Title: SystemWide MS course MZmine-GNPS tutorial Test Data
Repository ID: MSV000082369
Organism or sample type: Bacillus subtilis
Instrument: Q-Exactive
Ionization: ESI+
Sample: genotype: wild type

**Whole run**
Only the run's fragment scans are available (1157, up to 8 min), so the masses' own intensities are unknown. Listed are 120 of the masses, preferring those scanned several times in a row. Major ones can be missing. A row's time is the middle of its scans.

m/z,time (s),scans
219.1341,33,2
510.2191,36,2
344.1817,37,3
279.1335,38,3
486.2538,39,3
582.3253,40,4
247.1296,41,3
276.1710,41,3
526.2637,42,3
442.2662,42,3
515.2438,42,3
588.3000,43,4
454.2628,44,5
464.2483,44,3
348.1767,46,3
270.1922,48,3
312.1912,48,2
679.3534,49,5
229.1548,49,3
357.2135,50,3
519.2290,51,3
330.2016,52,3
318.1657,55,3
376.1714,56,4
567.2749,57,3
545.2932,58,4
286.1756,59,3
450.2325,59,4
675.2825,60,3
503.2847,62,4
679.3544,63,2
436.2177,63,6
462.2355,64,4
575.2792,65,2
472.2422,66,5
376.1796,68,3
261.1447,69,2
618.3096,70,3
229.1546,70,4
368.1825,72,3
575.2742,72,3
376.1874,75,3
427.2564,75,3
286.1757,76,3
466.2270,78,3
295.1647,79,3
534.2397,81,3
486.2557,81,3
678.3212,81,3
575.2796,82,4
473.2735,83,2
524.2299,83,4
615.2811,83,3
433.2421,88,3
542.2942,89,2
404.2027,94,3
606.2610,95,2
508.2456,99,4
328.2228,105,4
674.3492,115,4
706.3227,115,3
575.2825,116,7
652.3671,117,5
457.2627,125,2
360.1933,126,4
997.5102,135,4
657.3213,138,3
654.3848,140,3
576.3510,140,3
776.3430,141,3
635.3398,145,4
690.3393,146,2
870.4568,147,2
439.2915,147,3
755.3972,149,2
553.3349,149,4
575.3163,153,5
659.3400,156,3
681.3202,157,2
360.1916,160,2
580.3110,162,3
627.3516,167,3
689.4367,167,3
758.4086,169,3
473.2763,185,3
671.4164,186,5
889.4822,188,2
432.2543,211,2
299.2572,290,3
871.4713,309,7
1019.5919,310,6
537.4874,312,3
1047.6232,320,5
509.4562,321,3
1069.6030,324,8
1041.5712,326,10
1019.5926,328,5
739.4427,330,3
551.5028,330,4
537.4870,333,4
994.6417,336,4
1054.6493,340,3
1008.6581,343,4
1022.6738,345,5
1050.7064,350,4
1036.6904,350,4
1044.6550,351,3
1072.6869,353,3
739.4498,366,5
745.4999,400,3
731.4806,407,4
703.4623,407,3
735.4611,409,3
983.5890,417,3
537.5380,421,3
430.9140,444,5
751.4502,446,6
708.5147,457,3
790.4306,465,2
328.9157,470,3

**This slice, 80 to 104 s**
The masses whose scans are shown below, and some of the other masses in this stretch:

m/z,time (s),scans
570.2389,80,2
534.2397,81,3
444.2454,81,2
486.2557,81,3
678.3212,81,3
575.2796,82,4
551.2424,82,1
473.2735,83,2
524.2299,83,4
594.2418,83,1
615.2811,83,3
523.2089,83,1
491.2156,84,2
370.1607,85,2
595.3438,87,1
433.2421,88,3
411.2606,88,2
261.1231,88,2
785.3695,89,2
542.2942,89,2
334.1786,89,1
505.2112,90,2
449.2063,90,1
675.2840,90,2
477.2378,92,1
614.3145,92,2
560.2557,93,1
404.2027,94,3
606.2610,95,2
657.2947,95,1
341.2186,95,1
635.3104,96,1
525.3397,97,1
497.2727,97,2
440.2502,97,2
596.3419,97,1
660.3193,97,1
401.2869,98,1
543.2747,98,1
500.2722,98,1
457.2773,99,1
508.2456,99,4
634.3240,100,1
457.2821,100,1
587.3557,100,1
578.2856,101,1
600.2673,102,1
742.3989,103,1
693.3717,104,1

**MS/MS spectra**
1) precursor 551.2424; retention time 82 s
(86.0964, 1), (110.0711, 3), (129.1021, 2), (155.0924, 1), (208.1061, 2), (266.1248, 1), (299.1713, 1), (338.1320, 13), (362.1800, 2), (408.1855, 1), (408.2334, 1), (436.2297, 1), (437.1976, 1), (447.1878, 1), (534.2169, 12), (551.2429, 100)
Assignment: Neutral losses: NH3 to 534.2169. Fragments with one fitting formula: 129.1021 C6H13N2O+, 110.0711 C5H8N3+, 86.0964 C5H12N+. Formula candidates: C28H35N6O4S+, score 0.12.

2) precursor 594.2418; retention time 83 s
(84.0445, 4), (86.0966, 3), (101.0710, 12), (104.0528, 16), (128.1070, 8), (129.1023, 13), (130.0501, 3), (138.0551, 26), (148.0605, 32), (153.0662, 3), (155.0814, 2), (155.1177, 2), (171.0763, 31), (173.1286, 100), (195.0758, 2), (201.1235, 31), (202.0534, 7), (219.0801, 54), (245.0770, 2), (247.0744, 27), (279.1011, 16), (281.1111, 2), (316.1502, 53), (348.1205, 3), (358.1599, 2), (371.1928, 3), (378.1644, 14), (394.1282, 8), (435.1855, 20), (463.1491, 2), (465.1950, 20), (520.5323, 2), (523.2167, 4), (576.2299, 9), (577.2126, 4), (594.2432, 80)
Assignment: Likely formula C23H39N5O11S ([M+H]+, ion C23H40N5O11S+).
Annotated peaks:
m/z 84.0445 C4H6NO+
m/z 101.0710 C4H9N2O+
m/z 104.0528 C4H10NS+
m/z 128.1070 C7H14NO+
m/z 129.1023 C6H13N2O+
m/z 138.0551 C7H8NO2+
m/z 148.0605 C5H10NO4+
m/z 171.0763 C7H11N2O3+
m/z 173.1286 C8H17N2O2+
m/z 201.1235 C9H17N2O3+
m/z 202.0534 C8H12NO3S+
m/z 316.1502 C13H22N3O6+
m/z 378.1644 C10H28N5O8S+
m/z 394.1282 C14H24N3O8S+
m/z 435.1855 C19H31O11+
m/z 594.2432 precursor

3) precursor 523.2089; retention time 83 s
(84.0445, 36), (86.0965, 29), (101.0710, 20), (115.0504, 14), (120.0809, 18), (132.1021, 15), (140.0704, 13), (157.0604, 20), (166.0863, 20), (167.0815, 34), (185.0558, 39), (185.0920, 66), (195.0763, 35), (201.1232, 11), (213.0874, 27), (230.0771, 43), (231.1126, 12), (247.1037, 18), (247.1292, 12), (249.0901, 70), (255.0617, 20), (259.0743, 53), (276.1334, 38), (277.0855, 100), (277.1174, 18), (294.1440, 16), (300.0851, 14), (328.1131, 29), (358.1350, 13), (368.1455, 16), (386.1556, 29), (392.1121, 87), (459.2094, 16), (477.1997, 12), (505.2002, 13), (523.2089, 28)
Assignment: Neutral losses: H2O to 505.2002. Fragments with one fitting formula: 167.0815 C8H11N2O2+, 157.0604 C6H9N2O3+, 140.0704 C7H10NO2+, 132.1021 C6H14NO2+, 120.0809 C8H10N+, 115.0504 C4H7N2O2+, 101.0710 C4H9N2O+, 86.0965 C5H12N+, 84.0445 C4H6NO+.

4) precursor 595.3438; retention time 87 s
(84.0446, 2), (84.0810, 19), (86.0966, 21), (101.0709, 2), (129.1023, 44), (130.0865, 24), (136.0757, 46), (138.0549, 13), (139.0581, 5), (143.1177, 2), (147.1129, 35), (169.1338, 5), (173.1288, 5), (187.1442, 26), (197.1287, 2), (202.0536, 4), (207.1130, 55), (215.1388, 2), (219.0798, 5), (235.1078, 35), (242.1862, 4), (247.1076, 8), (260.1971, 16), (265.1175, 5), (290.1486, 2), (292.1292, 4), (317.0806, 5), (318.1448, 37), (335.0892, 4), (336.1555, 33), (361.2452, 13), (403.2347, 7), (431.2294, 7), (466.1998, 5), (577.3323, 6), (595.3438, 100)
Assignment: Likely formula C28H46N6O8 ([M+H]+, ion C28H47N6O8+).
Structure candidates for C28H46N6O8 [M+H]+, most likely first:
11% CCC(C)C(NC(=O)C(NC(=O)C(Cc1ccccc1)NC(=O)C(N)CO)C(C)O)C(=O)NC(CCCCN)C(=O)O (in silico)
89% not listed
Annotated peaks:
m/z 84.0810 C5H10N+
m/z 86.0966 C5H12N+
m/z 129.1023 C6H13N2O+
m/z 130.0865 C6H12NO2+
m/z 136.0757 C8H10NO+
m/z 138.0549 C7H8NO2+
m/z 147.1129 C6H15N2O2+
m/z 169.1338 C9H17N2O+
m/z 173.1288 C8H17N2O2+
m/z 187.1442 C9H19N2O2+
m/z 207.1130 C11H15N2O2+
m/z 219.0798 C16H11O+
m/z 235.1078 C12H15N2O3+
m/z 242.1862 C12H24N3O2+
m/z 247.1076 C13H15N2O3+
m/z 260.1971 C12H26N3O3+
m/z 265.1175 C13H17N2O4+
m/z 292.1292 C14H18N3O4+
m/z 317.0806 C20H13O4+
m/z 318.1448 C16H20N3O4+
m/z 336.1555 C16H22N3O5+
m/z 361.2452 C16H33N4O5+
m/z 403.2347 C21H31N4O4+
m/z 431.2294 C22H31N4O5+
m/z 577.3323 C28H45N6O7+ loss of H2O
m/z 595.3438 precursor

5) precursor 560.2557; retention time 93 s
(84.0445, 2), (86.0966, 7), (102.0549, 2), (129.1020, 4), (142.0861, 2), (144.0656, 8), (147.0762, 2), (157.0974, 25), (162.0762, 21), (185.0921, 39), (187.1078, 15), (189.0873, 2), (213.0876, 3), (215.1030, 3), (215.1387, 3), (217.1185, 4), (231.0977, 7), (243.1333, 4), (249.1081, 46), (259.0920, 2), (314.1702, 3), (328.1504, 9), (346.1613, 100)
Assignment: Tentative composition C23H38N5O11+.
Annotated peaks:
m/z 86.0966 C5H12N+
m/z 144.0656 C6H10NO3+
m/z 157.0974 C7H13N2O2+
m/z 162.0762 C6H12NO4+
m/z 185.0921 C8H13N2O3+
m/z 187.1078 C8H15N2O3+
m/z 231.0977 C9H15N2O5+
m/z 249.1081 C9H17N2O6+
m/z 328.1504 C14H22N3O6+
m/z 346.1613 C14H24N3O7+

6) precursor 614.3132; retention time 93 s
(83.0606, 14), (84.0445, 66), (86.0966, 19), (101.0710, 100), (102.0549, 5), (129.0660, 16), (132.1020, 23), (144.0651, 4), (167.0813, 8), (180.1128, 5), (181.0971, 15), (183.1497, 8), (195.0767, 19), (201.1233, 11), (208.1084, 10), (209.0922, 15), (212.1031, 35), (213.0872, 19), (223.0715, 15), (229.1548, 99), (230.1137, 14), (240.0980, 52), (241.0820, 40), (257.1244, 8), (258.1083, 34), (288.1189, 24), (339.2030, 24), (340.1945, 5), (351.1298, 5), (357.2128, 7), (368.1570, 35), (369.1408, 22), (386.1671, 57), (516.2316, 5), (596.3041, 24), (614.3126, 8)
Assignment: Likely formula C26H43N7O10 ([M+H]+, ion C26H44N7O10+). Likely class: Polypeptides. A better scan would help confirm this.
Annotated peaks:
m/z 83.0606 C4H7N2+
m/z 84.0445 C4H6NO+
m/z 86.0966 C5H12N+
m/z 101.0710 C4H9N2O+
m/z 102.0549 C4H8NO2+
m/z 129.0660 C5H9N2O2+
m/z 132.1020 C6H14NO2+
m/z 144.0651 C6H10NO3+
m/z 167.0813 C8H11N2O2+
m/z 180.1128 C9H14N3O+
m/z 181.0971 C9H13N2O2+
m/z 183.1497 C10H19N2O+
m/z 195.0767 C9H11N2O3+
m/z 201.1233 C9H17N2O3+
m/z 208.1084 C10H14N3O2+
m/z 209.0922 C10H13N2O3+
m/z 212.1031 C9H14N3O3+
m/z 213.0872 C9H13N2O4+
m/z 223.0715 C10H11N2O4+
m/z 229.1548 C11H21N2O3+
m/z 230.1137 C9H16N3O4+
m/z 240.0980 C10H14N3O4+
m/z 241.0820 C10H13N2O5+
m/z 257.1244 C10H17N4O4+
m/z 258.1083 C10H16N3O5+
m/z 288.1189 C11H18N3O6+
m/z 339.2030 C16H27N4O4+
m/z 340.1945 C10H26N7O6+
m/z 368.1570 C15H22N5O6+
m/z 369.1408 C15H21N4O7+
m/z 386.1671 C15H24N5O7+
m/z 516.2316 C21H34N5O10+ loss of C5H10N2
m/z 596.3041 C26H42N7O9+ loss of H2O
m/z 614.3126 precursor

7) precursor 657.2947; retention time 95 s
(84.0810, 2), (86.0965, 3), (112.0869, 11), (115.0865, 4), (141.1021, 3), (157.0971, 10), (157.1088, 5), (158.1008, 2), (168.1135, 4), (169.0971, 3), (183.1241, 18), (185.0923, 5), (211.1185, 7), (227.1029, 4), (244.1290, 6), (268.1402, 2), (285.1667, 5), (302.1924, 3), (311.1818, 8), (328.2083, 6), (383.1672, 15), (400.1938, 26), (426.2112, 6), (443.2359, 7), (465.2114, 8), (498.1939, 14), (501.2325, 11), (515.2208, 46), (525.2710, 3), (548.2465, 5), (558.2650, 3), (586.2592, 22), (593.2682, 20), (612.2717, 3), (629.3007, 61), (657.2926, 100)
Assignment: Neutral losses: CO to 629.3007. Fragments with one fitting formula: 169.0971 C8H13N2O2+, 157.0971 C7H13N2O2+, 141.1021 C7H13N2O+, 115.0865 C5H11N2O+, 112.0869 C5H10N3+.

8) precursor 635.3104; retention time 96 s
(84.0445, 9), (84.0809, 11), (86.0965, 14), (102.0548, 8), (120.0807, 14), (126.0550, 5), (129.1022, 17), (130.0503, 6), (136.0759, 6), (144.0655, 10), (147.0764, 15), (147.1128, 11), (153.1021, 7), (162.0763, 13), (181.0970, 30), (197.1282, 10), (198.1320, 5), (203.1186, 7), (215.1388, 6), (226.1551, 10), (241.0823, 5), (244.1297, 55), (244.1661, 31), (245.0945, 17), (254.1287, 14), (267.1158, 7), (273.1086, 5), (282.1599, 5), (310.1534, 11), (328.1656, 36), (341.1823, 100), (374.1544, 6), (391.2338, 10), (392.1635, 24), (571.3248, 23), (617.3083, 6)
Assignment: Fragments with one fitting formula: 162.0763 C6H12NO4+, 153.1021 C8H13N2O+, 147.1128 C6H15N2O2+, 147.0764 C5H11N2O3+, 144.0655 C6H10NO3+, 136.0759 C8H10NO+, 130.0503 C5H8NO3+, 129.1022 C6H13N2O+, 126.0550 C6H8NO2+, 120.0807 C8H10N+, 102.0548 C4H8NO2+, 86.0965 C5H12N+, 84.0809 C5H10N+, 84.0445 C4H6NO+.

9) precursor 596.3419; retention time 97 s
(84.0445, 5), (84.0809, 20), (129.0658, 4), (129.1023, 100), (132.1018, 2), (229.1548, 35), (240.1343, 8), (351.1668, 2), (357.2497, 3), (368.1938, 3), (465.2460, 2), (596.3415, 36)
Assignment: Fragments with one fitting formula: 129.1023 C6H13N2O+, 84.0809 C5H10N+.

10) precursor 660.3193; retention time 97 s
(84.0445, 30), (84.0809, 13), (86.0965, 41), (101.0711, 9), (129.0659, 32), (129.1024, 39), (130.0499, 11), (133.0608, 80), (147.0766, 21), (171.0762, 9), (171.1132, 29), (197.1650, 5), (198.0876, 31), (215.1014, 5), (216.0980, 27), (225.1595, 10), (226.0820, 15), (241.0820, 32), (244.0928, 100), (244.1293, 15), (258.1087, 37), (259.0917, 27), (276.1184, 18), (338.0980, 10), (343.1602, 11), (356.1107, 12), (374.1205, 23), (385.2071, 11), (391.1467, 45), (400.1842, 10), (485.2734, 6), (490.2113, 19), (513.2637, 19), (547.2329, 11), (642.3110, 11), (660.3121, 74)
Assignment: Neutral losses: H2O to 642.3110. Fragments with one fitting formula: 171.1132 C8H15N2O2+, 171.0762 C7H11N2O3+, 147.0766 C5H11N2O3+, 130.0499 C5H8NO3+, 129.1024 C6H13N2O+, 129.0659 C5H9N2O2+, 101.0711 C4H9N2O+, 86.0965 C5H12N+, 84.0809 C5H10N+, 84.0445 C4H6NO+.

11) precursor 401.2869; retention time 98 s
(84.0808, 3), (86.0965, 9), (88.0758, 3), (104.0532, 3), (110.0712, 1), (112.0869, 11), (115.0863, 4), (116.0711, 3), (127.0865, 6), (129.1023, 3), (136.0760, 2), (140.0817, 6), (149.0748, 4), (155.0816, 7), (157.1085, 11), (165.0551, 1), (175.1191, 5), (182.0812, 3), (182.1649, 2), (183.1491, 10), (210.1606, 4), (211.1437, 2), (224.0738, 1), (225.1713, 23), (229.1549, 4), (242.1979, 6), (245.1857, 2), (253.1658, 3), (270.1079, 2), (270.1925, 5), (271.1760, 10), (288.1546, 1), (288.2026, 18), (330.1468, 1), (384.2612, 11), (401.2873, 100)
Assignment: Likely isoleucylleucylarginine, CCC(C)C(N)C(=O)NC(CC(C)C)C(=O)NC(CCCN=C(N)N)C(=O)O or a close isomer (C18H36N6O4, [M+H]+). Likely class: Polypeptides.
Annotated peaks:
m/z 84.0808 C5H10N+
m/z 86.0965 C5H12N+
m/z 88.0758 C4H10NO+
m/z 110.0712 C5H8N3+
m/z 112.0869 C5H10N3+
m/z 115.0863 C5H11N2O+
m/z 116.0711 C5H10NO2+
m/z 127.0865 C6H11N2O+
m/z 129.1023 C6H13N2O+
m/z 136.0760 C8H10NO+
m/z 140.0817 C6H10N3O+
m/z 155.0816 C7H11N2O2+
m/z 157.1085 C6H13N4O+
m/z 165.0551 C9H9O3+
m/z 175.1191 C6H15N4O2+
m/z 182.0812 C9H12NO3+
m/z 182.1649 C10H20N3+
m/z 183.1491 C10H19N2O+
m/z 210.1606 C11H20N3O+
m/z 211.1437 C11H19N2O2+
m/z 225.1713 C11H21N4O+
m/z 229.1549 C11H21N2O3+
m/z 242.1979 C11H24N5O+
m/z 245.1857 C12H25N2O3+
m/z 253.1658 C12H21N4O2+
m/z 270.1925 C12H24N5O2+
m/z 271.1760 C12H23N4O3+
m/z 288.2026 C12H26N5O3+
m/z 384.2612 C18H34N5O4+ loss of NH3
m/z 401.2873 precursor

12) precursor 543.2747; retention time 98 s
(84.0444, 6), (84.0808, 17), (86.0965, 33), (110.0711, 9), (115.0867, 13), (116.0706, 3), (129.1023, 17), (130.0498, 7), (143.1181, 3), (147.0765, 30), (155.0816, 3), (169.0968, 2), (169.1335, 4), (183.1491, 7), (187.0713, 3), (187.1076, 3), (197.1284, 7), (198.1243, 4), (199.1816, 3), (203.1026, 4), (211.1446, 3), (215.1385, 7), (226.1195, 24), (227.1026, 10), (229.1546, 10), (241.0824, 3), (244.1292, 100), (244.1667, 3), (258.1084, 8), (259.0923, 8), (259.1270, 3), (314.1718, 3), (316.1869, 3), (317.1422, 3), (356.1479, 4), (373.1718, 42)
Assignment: Likely formula C23H38N6O9 ([M+H]+, ion C23H39N6O9+).
Annotated peaks:
m/z 84.0444 C4H6NO+
m/z 84.0808 C5H10N+
m/z 86.0965 C5H12N+
m/z 110.0711 C5H8N3+
m/z 115.0867 C5H11N2O+
m/z 129.1023 C6H13N2O+
m/z 130.0498 C5H8NO3+
m/z 147.0765 C5H11N2O3+
m/z 183.1491 C10H19N2O+
m/z 197.1284 C10H17N2O2+
m/z 215.1385 C10H19N2O3+
m/z 226.1195 C10H16N3O3+
m/z 227.1026 C10H15N2O4+
m/z 229.1546 C11H21N2O3+
m/z 244.1292 C10H18N3O4+
m/z 258.1084 C10H16N3O5+
m/z 259.0923 C10H15N2O6+
m/z 373.1718 C15H25N4O7+

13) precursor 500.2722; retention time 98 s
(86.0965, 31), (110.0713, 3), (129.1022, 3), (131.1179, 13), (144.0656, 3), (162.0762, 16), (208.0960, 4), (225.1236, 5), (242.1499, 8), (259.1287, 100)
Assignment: Fragments with one fitting formula: 162.0762 C6H12NO4+, 131.1179 C6H15N2O+, 86.0965 C5H12N+. Formula candidates: C22H38N5O8+, score 0.08.

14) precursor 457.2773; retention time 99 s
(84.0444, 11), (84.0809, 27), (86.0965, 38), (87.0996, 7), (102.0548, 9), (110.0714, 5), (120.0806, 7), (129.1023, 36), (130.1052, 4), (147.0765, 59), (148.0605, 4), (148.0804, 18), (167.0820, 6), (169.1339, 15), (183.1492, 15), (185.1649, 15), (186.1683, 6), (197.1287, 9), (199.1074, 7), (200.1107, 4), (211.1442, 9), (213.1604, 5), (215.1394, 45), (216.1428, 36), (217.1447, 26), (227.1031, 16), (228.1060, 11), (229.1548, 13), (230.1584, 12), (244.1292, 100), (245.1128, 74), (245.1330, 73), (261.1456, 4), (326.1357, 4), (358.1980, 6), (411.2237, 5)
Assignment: Tentative composition C20H37N6O6+. This ion alone may not settle the call.
Annotated peaks:
m/z 84.0444 C4H6NO+
m/z 84.0809 C5H10N+
m/z 86.0965 C5H12N+
m/z 102.0548 C4H8NO2+
m/z 110.0714 C5H8N3+
m/z 120.0806 C8H10N+
m/z 129.1023 C6H13N2O+
m/z 147.0765 C5H11N2O3+
m/z 167.0820 C8H11N2O2+
m/z 169.1339 C9H17N2O+
m/z 183.1492 C10H19N2O+
m/z 185.1649 C10H21N2O+
m/z 197.1287 C10H17N2O2+
m/z 199.1074 C9H15N2O3+
m/z 211.1442 C11H19N2O2+
m/z 213.1604 C11H21N2O2+
m/z 215.1394 C10H19N2O3+
m/z 217.1447 C12H17N4+
m/z 227.1031 C10H15N2O4+
m/z 229.1548 C11H21N2O3+
m/z 244.1292 C10H18N3O4+
m/z 245.1128 C10H17N2O5+
m/z 261.1456 C11H21N2O5+
m/z 358.1980 C16H28N3O6+ loss of C4H9N3
m/z 411.2237 C19H31N4O6+ loss of CH6N2

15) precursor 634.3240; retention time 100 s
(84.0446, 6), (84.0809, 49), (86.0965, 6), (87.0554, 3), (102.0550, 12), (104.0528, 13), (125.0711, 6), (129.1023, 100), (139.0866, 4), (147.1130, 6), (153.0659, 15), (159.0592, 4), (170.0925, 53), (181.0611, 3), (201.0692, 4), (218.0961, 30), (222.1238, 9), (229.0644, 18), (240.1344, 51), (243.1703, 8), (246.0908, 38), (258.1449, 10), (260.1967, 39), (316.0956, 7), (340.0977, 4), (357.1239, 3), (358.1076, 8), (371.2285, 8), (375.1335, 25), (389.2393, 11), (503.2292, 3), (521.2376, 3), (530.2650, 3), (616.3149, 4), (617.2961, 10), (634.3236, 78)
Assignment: Fragments with one fitting formula: 170.0925 C7H12N3O2+, 153.0659 C7H9N2O2+, 147.1130 C6H15N2O2+, 129.1023 C6H13N2O+, 125.0711 C6H9N2O+, 102.0550 C4H8NO2+, 86.0965 C5H12N+, 84.0809 C5H10N+, 84.0446 C4H6NO+. Formula candidates: C34H44N5O7+, score 0.24.

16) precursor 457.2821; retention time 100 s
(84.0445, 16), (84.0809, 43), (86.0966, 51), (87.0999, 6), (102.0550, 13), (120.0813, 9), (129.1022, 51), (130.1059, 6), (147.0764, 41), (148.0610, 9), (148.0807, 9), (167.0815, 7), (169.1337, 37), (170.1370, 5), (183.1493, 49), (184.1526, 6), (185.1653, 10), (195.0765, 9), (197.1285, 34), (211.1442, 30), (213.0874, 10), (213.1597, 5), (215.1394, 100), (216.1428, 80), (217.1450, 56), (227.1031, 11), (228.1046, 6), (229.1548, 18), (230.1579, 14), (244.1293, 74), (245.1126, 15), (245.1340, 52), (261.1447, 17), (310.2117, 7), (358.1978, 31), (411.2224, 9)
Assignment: Fragments with one fitting formula: 169.1337 C9H17N2O+, 167.0815 C8H11N2O2+, 147.0764 C5H11N2O3+, 129.1022 C6H13N2O+, 120.0813 C8H10N+, 102.0550 C4H8NO2+, 86.0966 C5H12N+, 84.0809 C5H10N+, 84.0445 C4H6NO+.

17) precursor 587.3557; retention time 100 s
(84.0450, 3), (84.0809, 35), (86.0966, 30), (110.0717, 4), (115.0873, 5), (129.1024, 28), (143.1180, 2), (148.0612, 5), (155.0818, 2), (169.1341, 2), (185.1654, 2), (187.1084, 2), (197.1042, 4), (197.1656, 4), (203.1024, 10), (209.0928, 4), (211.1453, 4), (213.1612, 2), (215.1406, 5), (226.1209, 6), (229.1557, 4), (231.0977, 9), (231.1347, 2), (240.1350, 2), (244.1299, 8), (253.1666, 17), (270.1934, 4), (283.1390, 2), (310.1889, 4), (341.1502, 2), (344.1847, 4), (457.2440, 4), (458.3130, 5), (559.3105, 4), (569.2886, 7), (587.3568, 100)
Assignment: Neutral losses: C5H7NO3 to 458.3130. Fragments with one fitting formula: 169.1341 C9H17N2O+, 155.0818 C7H11N2O2+, 143.1180 C7H15N2O+, 129.1024 C6H13N2O+, 115.0873 C5H11N2O+, 86.0966 C5H12N+, 84.0809 C5H10N+, 84.0450 C4H6NO+.

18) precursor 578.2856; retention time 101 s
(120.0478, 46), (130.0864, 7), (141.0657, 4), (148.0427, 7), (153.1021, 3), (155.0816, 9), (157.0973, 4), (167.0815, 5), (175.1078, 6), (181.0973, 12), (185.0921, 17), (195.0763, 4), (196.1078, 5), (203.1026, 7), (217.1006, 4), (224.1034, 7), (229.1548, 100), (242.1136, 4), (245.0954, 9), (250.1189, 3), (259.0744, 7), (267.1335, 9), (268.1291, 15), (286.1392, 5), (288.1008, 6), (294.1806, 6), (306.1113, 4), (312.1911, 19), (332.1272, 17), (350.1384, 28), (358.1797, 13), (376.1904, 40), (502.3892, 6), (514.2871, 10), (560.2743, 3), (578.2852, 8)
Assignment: Likely formula C24H43N5O9S ([M+H]+, ion C24H44N5O9S+).
Annotated peaks:
m/z 120.0478 C4H10NOS+
m/z 130.0864 C6H12NO2+
m/z 148.0427 C5H10NO2S+
m/z 155.0816 C7H11N2O2+
m/z 157.0973 C7H13N2O2+
m/z 167.0815 C8H11N2O2+
m/z 175.1078 C7H15N2O3+
m/z 181.0973 C9H13N2O2+
m/z 185.0921 C8H13N2O3+
m/z 195.0763 C9H11N2O3+
m/z 196.1078 C9H14N3O2+
m/z 203.1026 C8H15N2O4+
m/z 224.1034 C10H14N3O3+
m/z 229.1548 C11H21N2O3+
m/z 242.1136 C10H16N3O4+
m/z 267.1335 C13H19N2O4+
m/z 268.1291 C12H18N3O4+
m/z 286.1392 C12H20N3O5+
m/z 288.1008 C11H18N3O4S+
m/z 294.1806 C15H24N3O3+
m/z 312.1911 C15H26N3O4+
m/z 332.1272 C13H22N3O5S+
m/z 350.1384 C13H24N3O6S+
m/z 358.1797 C16H28N3O4S+
m/z 376.1904 C16H30N3O5S+
m/z 514.2871 C23H40N5O8+ loss of CH4OS
m/z 578.2852 precursor

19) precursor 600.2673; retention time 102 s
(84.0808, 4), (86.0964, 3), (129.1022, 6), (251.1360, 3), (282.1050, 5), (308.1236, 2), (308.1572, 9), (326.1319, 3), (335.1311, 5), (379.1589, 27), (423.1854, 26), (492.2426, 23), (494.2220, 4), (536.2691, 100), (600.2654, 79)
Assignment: Appears at about the same time as scan 18, and together they fit one molecule, C24H43N5O9S, as [M+H]+ there and [M+Na]+ here. So this ion is probably C24H43N5NaO9S+.
Annotated peaks:
m/z 129.1022 C6H13N2O+
m/z 492.2426 C21H35N5NaO7+
m/z 536.2691 C23H39N5NaO8+ loss of CH4OS
m/z 600.2654 precursor

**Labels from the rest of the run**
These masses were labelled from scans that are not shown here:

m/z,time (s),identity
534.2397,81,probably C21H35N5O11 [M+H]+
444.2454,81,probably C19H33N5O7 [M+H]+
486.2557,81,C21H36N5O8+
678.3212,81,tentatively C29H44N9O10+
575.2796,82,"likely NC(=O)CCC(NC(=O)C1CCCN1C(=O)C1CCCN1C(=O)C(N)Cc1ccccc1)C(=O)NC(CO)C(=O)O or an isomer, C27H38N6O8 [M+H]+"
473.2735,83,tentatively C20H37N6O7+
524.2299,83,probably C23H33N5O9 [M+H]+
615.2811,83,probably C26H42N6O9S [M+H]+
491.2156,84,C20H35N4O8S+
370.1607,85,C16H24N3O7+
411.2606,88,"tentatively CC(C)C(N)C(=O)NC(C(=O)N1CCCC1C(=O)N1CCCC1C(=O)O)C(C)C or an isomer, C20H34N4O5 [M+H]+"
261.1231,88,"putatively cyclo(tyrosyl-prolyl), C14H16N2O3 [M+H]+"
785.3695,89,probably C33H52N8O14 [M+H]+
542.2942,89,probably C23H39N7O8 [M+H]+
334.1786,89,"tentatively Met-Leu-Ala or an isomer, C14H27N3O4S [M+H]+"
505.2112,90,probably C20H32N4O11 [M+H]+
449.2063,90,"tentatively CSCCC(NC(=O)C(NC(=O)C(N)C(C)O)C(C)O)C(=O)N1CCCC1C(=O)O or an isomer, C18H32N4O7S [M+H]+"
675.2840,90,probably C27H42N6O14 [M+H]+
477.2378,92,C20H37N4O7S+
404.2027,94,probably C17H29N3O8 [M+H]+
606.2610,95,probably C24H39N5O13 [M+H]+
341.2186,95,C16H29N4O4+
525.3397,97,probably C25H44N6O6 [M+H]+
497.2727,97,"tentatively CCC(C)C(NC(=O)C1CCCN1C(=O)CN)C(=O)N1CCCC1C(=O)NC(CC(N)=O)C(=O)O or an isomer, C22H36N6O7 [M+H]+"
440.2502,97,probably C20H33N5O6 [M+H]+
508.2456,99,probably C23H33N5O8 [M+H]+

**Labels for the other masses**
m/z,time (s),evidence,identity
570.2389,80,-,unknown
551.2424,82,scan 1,unknown
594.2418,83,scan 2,probably C23H39N5O11S [M+H]+
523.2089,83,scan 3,unknown
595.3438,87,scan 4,probably C28H46N6O8 [M+H]+
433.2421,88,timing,probably [M+Na]+ of the molecule that gives 411.2606 (C20H34N4O5)
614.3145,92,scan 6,probably C26H43N7O10 [M+H]+
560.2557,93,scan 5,tentatively C23H38N5O11+
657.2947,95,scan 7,unknown
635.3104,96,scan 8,unknown
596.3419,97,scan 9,unknown
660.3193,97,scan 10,unknown
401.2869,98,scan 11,"likely isoleucylleucylarginine or an isomer, C18H36N6O4 [M+H]+"
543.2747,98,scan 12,probably C23H38N6O9 [M+H]+
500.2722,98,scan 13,unknown
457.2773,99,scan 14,tentatively C20H37N6O6+
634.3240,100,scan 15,unknown
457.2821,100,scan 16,unknown
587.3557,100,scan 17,unknown
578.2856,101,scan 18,probably C24H43N5O9S [M+H]+
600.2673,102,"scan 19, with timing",probably [M+Na]+ of the molecule that gives 578.2856 (C24H43N5O9S)
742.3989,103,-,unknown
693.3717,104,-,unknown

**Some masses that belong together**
- At 88 s, 2 masses probably come from one molecule, tentatively CC(C)C(N)C(=O)NC(C(=O)N1CCCC1C(=O)N1CCCC1C(=O)O)C(C)C or an isomer (C20H34N4O5): 411.2606 [M+H]+ and 433.2421 [M+Na]+.
- At 101 s, 2 masses probably come from one molecule, C24H43N5O9S: 578.2856 [M+H]+ and 600.2673 [M+Na]+.